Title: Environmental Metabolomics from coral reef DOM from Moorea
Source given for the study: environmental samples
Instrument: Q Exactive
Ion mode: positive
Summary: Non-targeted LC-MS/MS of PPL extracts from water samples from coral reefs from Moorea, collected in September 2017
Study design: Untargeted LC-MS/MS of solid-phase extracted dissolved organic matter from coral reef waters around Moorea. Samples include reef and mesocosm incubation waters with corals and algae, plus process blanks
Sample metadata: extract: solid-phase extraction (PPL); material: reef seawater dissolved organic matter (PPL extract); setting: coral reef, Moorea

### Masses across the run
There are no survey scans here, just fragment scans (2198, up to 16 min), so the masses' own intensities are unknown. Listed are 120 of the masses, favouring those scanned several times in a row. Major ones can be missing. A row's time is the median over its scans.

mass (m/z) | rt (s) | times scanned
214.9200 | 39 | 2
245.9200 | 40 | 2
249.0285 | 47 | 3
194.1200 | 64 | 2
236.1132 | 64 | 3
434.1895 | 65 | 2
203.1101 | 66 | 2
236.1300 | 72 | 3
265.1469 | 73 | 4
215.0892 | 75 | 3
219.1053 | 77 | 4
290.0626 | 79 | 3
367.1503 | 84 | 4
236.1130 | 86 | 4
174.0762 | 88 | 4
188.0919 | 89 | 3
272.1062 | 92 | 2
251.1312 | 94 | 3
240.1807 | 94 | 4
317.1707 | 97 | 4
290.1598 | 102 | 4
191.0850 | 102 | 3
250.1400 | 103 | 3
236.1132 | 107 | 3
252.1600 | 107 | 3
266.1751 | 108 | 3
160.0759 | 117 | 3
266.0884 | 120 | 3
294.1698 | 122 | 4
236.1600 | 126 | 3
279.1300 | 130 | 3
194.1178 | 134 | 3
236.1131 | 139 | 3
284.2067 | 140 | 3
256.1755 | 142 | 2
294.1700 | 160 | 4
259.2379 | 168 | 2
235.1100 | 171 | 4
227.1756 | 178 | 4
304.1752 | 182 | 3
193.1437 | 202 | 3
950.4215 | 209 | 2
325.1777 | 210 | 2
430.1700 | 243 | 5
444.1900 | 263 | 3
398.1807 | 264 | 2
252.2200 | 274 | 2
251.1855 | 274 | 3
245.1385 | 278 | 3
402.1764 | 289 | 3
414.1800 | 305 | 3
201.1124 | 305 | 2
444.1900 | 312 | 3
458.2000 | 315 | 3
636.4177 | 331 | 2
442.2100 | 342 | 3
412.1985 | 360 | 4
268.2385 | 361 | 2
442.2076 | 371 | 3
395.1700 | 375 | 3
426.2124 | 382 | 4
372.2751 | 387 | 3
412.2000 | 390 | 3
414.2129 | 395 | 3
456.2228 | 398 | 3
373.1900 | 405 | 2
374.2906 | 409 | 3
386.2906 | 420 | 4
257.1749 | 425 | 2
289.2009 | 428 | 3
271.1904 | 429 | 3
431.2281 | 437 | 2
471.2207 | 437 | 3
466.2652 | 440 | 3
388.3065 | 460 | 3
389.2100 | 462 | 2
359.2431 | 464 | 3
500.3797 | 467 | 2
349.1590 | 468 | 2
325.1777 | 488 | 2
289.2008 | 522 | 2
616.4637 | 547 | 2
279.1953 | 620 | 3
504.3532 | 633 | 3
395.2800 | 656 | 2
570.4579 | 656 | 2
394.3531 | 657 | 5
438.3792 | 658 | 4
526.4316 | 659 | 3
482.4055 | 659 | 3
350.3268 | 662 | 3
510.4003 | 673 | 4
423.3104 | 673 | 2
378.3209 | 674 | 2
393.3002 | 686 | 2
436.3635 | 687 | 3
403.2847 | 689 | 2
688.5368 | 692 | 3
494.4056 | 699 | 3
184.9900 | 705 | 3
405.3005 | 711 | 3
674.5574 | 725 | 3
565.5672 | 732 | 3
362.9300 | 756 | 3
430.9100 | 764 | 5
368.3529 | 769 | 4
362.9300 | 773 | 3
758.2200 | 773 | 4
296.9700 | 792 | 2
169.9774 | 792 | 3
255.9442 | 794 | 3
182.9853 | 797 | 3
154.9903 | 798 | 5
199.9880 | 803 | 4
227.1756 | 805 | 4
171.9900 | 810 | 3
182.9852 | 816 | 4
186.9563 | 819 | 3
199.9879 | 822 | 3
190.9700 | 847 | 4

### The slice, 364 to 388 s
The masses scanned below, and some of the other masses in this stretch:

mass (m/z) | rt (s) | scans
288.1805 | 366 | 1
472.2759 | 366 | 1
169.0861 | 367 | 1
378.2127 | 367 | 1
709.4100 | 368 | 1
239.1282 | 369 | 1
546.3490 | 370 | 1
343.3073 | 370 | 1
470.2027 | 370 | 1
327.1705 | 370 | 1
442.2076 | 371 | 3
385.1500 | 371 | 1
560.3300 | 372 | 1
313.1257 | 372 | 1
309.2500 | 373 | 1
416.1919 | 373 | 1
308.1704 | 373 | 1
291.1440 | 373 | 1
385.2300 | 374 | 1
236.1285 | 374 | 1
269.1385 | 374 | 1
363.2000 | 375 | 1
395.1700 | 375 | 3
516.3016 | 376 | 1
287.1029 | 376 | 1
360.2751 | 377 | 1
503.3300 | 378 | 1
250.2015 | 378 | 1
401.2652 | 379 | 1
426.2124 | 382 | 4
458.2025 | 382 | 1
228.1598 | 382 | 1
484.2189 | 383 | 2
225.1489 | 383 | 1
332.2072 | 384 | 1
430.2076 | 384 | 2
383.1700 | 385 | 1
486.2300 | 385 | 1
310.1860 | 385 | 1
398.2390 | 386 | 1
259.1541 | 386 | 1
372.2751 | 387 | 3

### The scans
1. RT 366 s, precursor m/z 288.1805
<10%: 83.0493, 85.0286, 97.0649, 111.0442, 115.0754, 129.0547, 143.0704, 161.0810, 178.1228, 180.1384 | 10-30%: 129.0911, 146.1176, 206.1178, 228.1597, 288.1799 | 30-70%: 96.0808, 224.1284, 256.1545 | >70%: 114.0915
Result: Ion formula C14H26NO5+; adduct and structure open. (p = 1.00) Likely class: Fatty Acyls.

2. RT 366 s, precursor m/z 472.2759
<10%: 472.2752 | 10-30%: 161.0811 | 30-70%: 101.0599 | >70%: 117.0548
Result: Peaks explained: 161.0811 C7H13O4+, 117.0548 C5H9O3+, 101.0599 C5H9O2+. C20H42NO11+; most likely C20H38O11 as [M+NH4]+. No structure assigned. (p = 0.93).
Candidates for C20H38O11 [M+NH4]+, with the chance of each: CCOC(=O)CCOCCOCCOCCOCCOCCOCCOCC(=O)OC (0.12) | COC(=O)COCCOCCOCCOCCOCCOCCOCCOCC(C)=O (in silico) (0.05) | COC(=O)CCCOCCOCCOCCOCCOCCOCCOCC(=O)OC (in silico) (0.03) | not listed (0.80)

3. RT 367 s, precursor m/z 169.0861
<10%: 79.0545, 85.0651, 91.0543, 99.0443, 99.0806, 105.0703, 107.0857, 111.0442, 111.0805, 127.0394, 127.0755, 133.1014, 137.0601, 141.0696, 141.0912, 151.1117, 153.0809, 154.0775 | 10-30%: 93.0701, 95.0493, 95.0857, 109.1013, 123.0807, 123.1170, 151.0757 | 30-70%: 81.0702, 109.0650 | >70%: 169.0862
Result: Fragments: 109.0650 C7H9O+, 81.0702 C6H9+. Ion formula C9H13O3+; adduct and structure open. Possibly formed in the source. (p = 0.99)

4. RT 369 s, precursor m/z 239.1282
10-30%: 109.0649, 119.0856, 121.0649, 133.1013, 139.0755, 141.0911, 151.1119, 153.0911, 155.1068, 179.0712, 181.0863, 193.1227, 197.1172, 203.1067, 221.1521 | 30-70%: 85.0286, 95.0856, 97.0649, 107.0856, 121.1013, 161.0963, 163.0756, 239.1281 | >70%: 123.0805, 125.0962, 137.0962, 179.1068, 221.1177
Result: C13H19O4+; most likely C13H18O4 as [M+H]+. No structure assigned. (p = 0.95)

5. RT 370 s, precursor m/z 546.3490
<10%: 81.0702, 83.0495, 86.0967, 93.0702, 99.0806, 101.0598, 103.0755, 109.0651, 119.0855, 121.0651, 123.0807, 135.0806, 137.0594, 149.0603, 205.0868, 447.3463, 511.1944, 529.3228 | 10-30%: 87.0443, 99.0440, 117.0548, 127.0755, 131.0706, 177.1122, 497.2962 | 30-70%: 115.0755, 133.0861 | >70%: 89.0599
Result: Fragment formulas: 133.0861 C6H13O3+, 115.0755 C6H11O2+, 89.0599 C4H9O2+. C24H52NO12+; most likely C24H48O12 as [M+NH4]+. No structure assigned. (p = 0.98)

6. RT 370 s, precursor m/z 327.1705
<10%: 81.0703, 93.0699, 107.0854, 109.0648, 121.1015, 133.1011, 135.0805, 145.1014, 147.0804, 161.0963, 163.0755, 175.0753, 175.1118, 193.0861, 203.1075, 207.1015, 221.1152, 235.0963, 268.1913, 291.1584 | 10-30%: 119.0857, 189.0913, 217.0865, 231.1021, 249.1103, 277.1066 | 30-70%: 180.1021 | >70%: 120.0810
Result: Candidate ion formulas, none certain: C19H23N2O3+, score 0.72. Top candidate: [M+H]+ of C19H22N2O3. If C19H23N2O3+: assigned ions: 231.1021 C14H15O3+, 189.0913 C12H13O2+, 180.1021 C10H14NO2+, 120.0810 C8H10N+.

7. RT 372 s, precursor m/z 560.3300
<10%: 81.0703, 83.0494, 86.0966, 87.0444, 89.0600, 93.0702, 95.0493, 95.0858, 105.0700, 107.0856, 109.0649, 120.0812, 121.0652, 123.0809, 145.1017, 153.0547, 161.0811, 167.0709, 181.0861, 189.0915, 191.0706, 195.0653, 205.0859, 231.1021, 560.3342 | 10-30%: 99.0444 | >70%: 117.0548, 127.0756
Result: Assigned product ions: 127.0756 C7H11O2+, 117.0548 C5H9O3+. C24H50NO13+; most likely C24H46O13 as [M+NH4]+. No structure assigned. (p = 0.96)

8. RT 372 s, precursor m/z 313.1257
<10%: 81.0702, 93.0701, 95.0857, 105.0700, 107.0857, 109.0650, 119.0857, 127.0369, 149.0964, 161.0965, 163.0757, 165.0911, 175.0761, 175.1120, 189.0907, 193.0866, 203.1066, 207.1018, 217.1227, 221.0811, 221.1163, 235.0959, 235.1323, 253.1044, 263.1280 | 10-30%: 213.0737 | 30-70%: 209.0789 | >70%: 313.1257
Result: C13H22NaO7+; most likely C13H22O7 as [M+Na]+. No structure assigned. (p = 0.92).
Candidates for C13H22O7 [M+Na]+, with the chance of each: COC(=O)CC(C)OC(=O)CC(C)OC(=O)CC(C)O (0.11) | not listed (0.89)

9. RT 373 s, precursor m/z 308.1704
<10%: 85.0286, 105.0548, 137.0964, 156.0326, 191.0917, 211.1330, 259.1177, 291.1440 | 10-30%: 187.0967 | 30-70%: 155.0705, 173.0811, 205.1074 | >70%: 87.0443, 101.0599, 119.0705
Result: Comes out with scan 8, and the two masses fit one molecule, C13H22O7, as [M+Na]+ there and [M+NH4]+ here. Fragment formulas: 155.0705 C8H11O3+, 119.0705 C5H11O3+, 101.0599 C5H9O2+, 87.0443 C4H7O2+. Tentatively COC(=O)CC(C)OC(=O)CC(C)OC(=O)CC(C)O (C13H22O7, [M+NH4]+). (p = 0.51). Likely class: Carboxylic acids and derivatives.
Candidates for C13H22O7 [M+NH4]+, with the chance of each: COC(=O)CC(C)OC(=O)CC(C)OC(=O)CC(C)O (0.51) | not listed (0.49)

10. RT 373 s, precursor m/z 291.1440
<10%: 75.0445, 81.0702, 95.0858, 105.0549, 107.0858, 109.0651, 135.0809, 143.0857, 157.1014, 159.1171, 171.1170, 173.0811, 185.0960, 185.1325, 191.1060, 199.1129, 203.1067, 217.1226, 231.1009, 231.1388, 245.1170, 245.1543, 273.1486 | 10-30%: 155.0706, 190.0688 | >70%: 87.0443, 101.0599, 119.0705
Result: Elutes with scan 9, and the two masses fit one molecule, C13H22O7, as [M+NH4]+ there and [M+H]+ here. The ion is then C13H23O7+.

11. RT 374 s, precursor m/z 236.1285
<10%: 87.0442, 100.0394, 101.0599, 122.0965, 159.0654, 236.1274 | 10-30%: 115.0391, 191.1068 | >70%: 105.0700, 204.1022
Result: C13H18NO3+; most likely C13H17NO3 as [M+H]+. No structure assigned. (p = 1.00).
Candidates for C13H17NO3 [M+H]+, with the chance of each: methyl 4-oxo-4-(2-phenylethylamino)butanoate, COC(=O)CCC(=O)NCCc1ccccc1 (in silico) (0.14) | 5-oxo-5-(2-phenylethylamino)pentanoic acid, O=C(O)CCCC(=O)NCCc1ccccc1 (0.05) | not listed (0.81)

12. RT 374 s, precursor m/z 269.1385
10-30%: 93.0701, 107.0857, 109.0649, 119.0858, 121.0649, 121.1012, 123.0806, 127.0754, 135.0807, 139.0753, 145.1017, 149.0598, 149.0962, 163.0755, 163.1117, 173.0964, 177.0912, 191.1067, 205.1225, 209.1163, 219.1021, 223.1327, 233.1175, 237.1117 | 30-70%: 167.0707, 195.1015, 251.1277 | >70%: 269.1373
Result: Assigned product ions: 251.1277 C14H19O4+, 195.1015 C11H15O3+, 167.0707 C9H11O3+. Ion formula C14H21O5+; adduct and structure open. (p = 1.00)

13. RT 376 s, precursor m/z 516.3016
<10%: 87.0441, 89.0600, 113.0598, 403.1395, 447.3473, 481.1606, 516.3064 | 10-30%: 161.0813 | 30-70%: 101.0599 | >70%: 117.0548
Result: Fragments: 161.0813 C7H13O4+, 117.0548 C5H9O3+, 101.0599 C5H9O2+. C22H46NO12+; most likely C22H42O12 as [M+NH4]+. No structure assigned. (p = 0.95). Likely class: Carboxylic acids and derivatives.
Candidates for C22H42O12 [M+NH4]+, with the chance of each: CCOC(=O)CCOCCOCCOCCOCCOCCOCCOCCOCC(=O)OC (0.06) | COC(=O)COCCOCCOCCOCCOCCOCCOCCOCCOCC(C)=O (in silico) (0.05) | COC(=O)CCCOCCOCCOCCOCCOCCOCCOCCOCC(=O)OC (in silico) (0.03) | not listed (0.86)

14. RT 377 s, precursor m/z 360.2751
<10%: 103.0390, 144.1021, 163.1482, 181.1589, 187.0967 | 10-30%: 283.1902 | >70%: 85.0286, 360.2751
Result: Fragments are those of a acylcarnitine. Mass fits CAR 12:0;O, C19H37NO5, as [M+H]+.

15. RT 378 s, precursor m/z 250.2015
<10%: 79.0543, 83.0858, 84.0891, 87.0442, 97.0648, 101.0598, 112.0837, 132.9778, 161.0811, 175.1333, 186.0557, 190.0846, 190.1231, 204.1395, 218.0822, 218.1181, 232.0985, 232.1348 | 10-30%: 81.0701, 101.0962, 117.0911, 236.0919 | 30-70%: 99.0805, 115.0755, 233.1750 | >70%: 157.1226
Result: Fragments: 233.1750 C12H25O4+, 157.1226 C9H17O2+, 117.0911 C6H13O2+, 115.0755 C6H11O2+, 99.0805 C6H11O+, 81.0701 C6H9+. C12H28NO4+; most likely C12H24O4 as [M+NH4]+. No structure assigned. (p = 0.96)

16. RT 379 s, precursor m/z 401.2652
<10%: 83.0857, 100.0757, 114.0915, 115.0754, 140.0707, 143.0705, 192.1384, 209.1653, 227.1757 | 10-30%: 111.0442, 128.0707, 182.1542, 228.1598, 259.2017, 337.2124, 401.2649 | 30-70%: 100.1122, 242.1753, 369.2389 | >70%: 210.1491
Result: C20H37N2O6+; most likely C20H36N2O6 as [M+H]+. No structure assigned. (p = 1.00).
Candidates for C20H36N2O6 [M+H]+, with the chance of each: COC(=O)CCCCC(=O)NCCCCCCNC(=O)CCCCC(=O)OC (0.24) | O=C(O)CCCCCC(=O)NCCCCCCNC(=O)CCCCCC(=O)O (0.03) | not listed (0.73)

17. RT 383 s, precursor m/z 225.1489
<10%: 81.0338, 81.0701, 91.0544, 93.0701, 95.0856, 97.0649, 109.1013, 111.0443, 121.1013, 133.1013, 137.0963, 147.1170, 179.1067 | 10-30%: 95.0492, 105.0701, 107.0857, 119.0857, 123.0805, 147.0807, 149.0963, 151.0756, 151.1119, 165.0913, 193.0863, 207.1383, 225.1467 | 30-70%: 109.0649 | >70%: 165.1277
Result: Peaks explained: 165.1277 C11H17O+, 109.0649 C7H9O+. Ion formula C13H21O3+; adduct and structure open. (p = 1.00)

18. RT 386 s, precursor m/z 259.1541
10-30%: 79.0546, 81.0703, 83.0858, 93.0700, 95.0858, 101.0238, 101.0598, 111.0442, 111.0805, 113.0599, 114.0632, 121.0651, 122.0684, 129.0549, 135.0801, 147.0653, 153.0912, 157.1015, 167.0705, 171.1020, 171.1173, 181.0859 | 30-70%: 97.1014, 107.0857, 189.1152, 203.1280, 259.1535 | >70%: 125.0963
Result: Ion formula C13H23O5+; adduct and structure open. (p = 1.00).
Candidates for C13H22O5 [M+H]+, with the chance of each: O=C(O)CCCCCCCC(=O)OCC=CCO (in silico) (0.06) | 10-(oxiran-2-ylmethoxy)-10-oxodecanoic acid, O=C(O)CCCCCCCCC(=O)OCC1CO1 (0.06) | not listed (0.88)

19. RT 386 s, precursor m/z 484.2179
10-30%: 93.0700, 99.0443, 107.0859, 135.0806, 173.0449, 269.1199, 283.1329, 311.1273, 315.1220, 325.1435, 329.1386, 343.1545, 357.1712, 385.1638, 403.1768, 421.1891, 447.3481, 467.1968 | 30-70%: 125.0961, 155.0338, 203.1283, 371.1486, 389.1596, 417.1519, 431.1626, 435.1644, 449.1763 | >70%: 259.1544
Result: Assigned product ions: 435.1644 C22H27O9+, 389.1596 C21H25O7+, 371.1486 C21H23O6+, 259.1544 C13H23O5+. Ion formula C23H34NO10+; adduct and structure open. (p = 0.90)

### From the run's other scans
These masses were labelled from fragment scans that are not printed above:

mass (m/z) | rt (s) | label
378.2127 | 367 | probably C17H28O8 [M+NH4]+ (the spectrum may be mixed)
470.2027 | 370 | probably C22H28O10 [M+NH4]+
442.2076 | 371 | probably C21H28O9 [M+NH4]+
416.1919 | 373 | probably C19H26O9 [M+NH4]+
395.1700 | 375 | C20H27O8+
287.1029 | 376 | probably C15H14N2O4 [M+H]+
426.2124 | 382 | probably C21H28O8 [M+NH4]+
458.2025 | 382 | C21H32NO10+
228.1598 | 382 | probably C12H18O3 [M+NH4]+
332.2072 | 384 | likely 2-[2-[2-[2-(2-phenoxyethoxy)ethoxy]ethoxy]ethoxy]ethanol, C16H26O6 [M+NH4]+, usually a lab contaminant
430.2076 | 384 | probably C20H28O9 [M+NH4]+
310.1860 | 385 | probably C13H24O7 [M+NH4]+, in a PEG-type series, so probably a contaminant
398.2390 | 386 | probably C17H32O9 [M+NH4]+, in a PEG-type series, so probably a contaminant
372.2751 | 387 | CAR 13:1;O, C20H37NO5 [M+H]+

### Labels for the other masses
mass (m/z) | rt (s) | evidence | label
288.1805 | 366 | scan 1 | C14H26NO5+, in a PEG-type series, so probably a contaminant
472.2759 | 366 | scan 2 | probably C20H38O11 [M+NH4]+
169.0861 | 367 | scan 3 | C9H13O3+
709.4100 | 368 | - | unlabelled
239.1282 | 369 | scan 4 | probably C13H18O4 [M+H]+
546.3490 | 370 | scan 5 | probably C24H48O12 [M+NH4]+
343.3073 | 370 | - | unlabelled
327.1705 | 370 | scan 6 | unlabelled
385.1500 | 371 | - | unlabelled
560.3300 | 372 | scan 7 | probably C24H46O13 [M+NH4]+
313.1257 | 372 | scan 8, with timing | probably [M+Na]+ of the molecule that gives 308.1704 (tentatively COC(=O)CC(C)OC(=O)CC(C)OC(=O)CC(C)O)
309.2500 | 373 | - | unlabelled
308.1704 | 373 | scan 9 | tentatively COC(=O)CC(C)OC(=O)CC(C)OC(=O)CC(C)O, C13H22O7 [M+NH4]+
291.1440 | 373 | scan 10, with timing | probably [M+H]+ of the molecule that gives 308.1704 (tentatively COC(=O)CC(C)OC(=O)CC(C)OC(=O)CC(C)O)
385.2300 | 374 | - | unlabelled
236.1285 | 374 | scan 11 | probably C13H17NO3 [M+H]+
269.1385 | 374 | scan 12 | C14H21O5+
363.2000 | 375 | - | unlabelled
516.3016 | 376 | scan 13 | probably C22H42O12 [M+NH4]+
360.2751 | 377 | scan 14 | CAR 12:0;O, C19H37NO5 [M+H]+
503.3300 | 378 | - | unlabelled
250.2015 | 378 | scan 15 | probably C12H24O4 [M+NH4]+
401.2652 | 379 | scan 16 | probably C20H36N2O6 [M+H]+
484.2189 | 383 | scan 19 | C23H34NO10+
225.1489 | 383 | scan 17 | C13H21O3+
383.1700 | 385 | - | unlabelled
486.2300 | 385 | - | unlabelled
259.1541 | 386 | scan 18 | C13H23O5+

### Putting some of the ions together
- At 373 s, 3 masses probably come from one molecule, tentatively COC(=O)CC(C)OC(=O)CC(C)OC(=O)CC(C)O (C13H22O7): 308.1704 [M+NH4]+, 291.1440 [M+H]+ and 313.1257 [M+Na]+.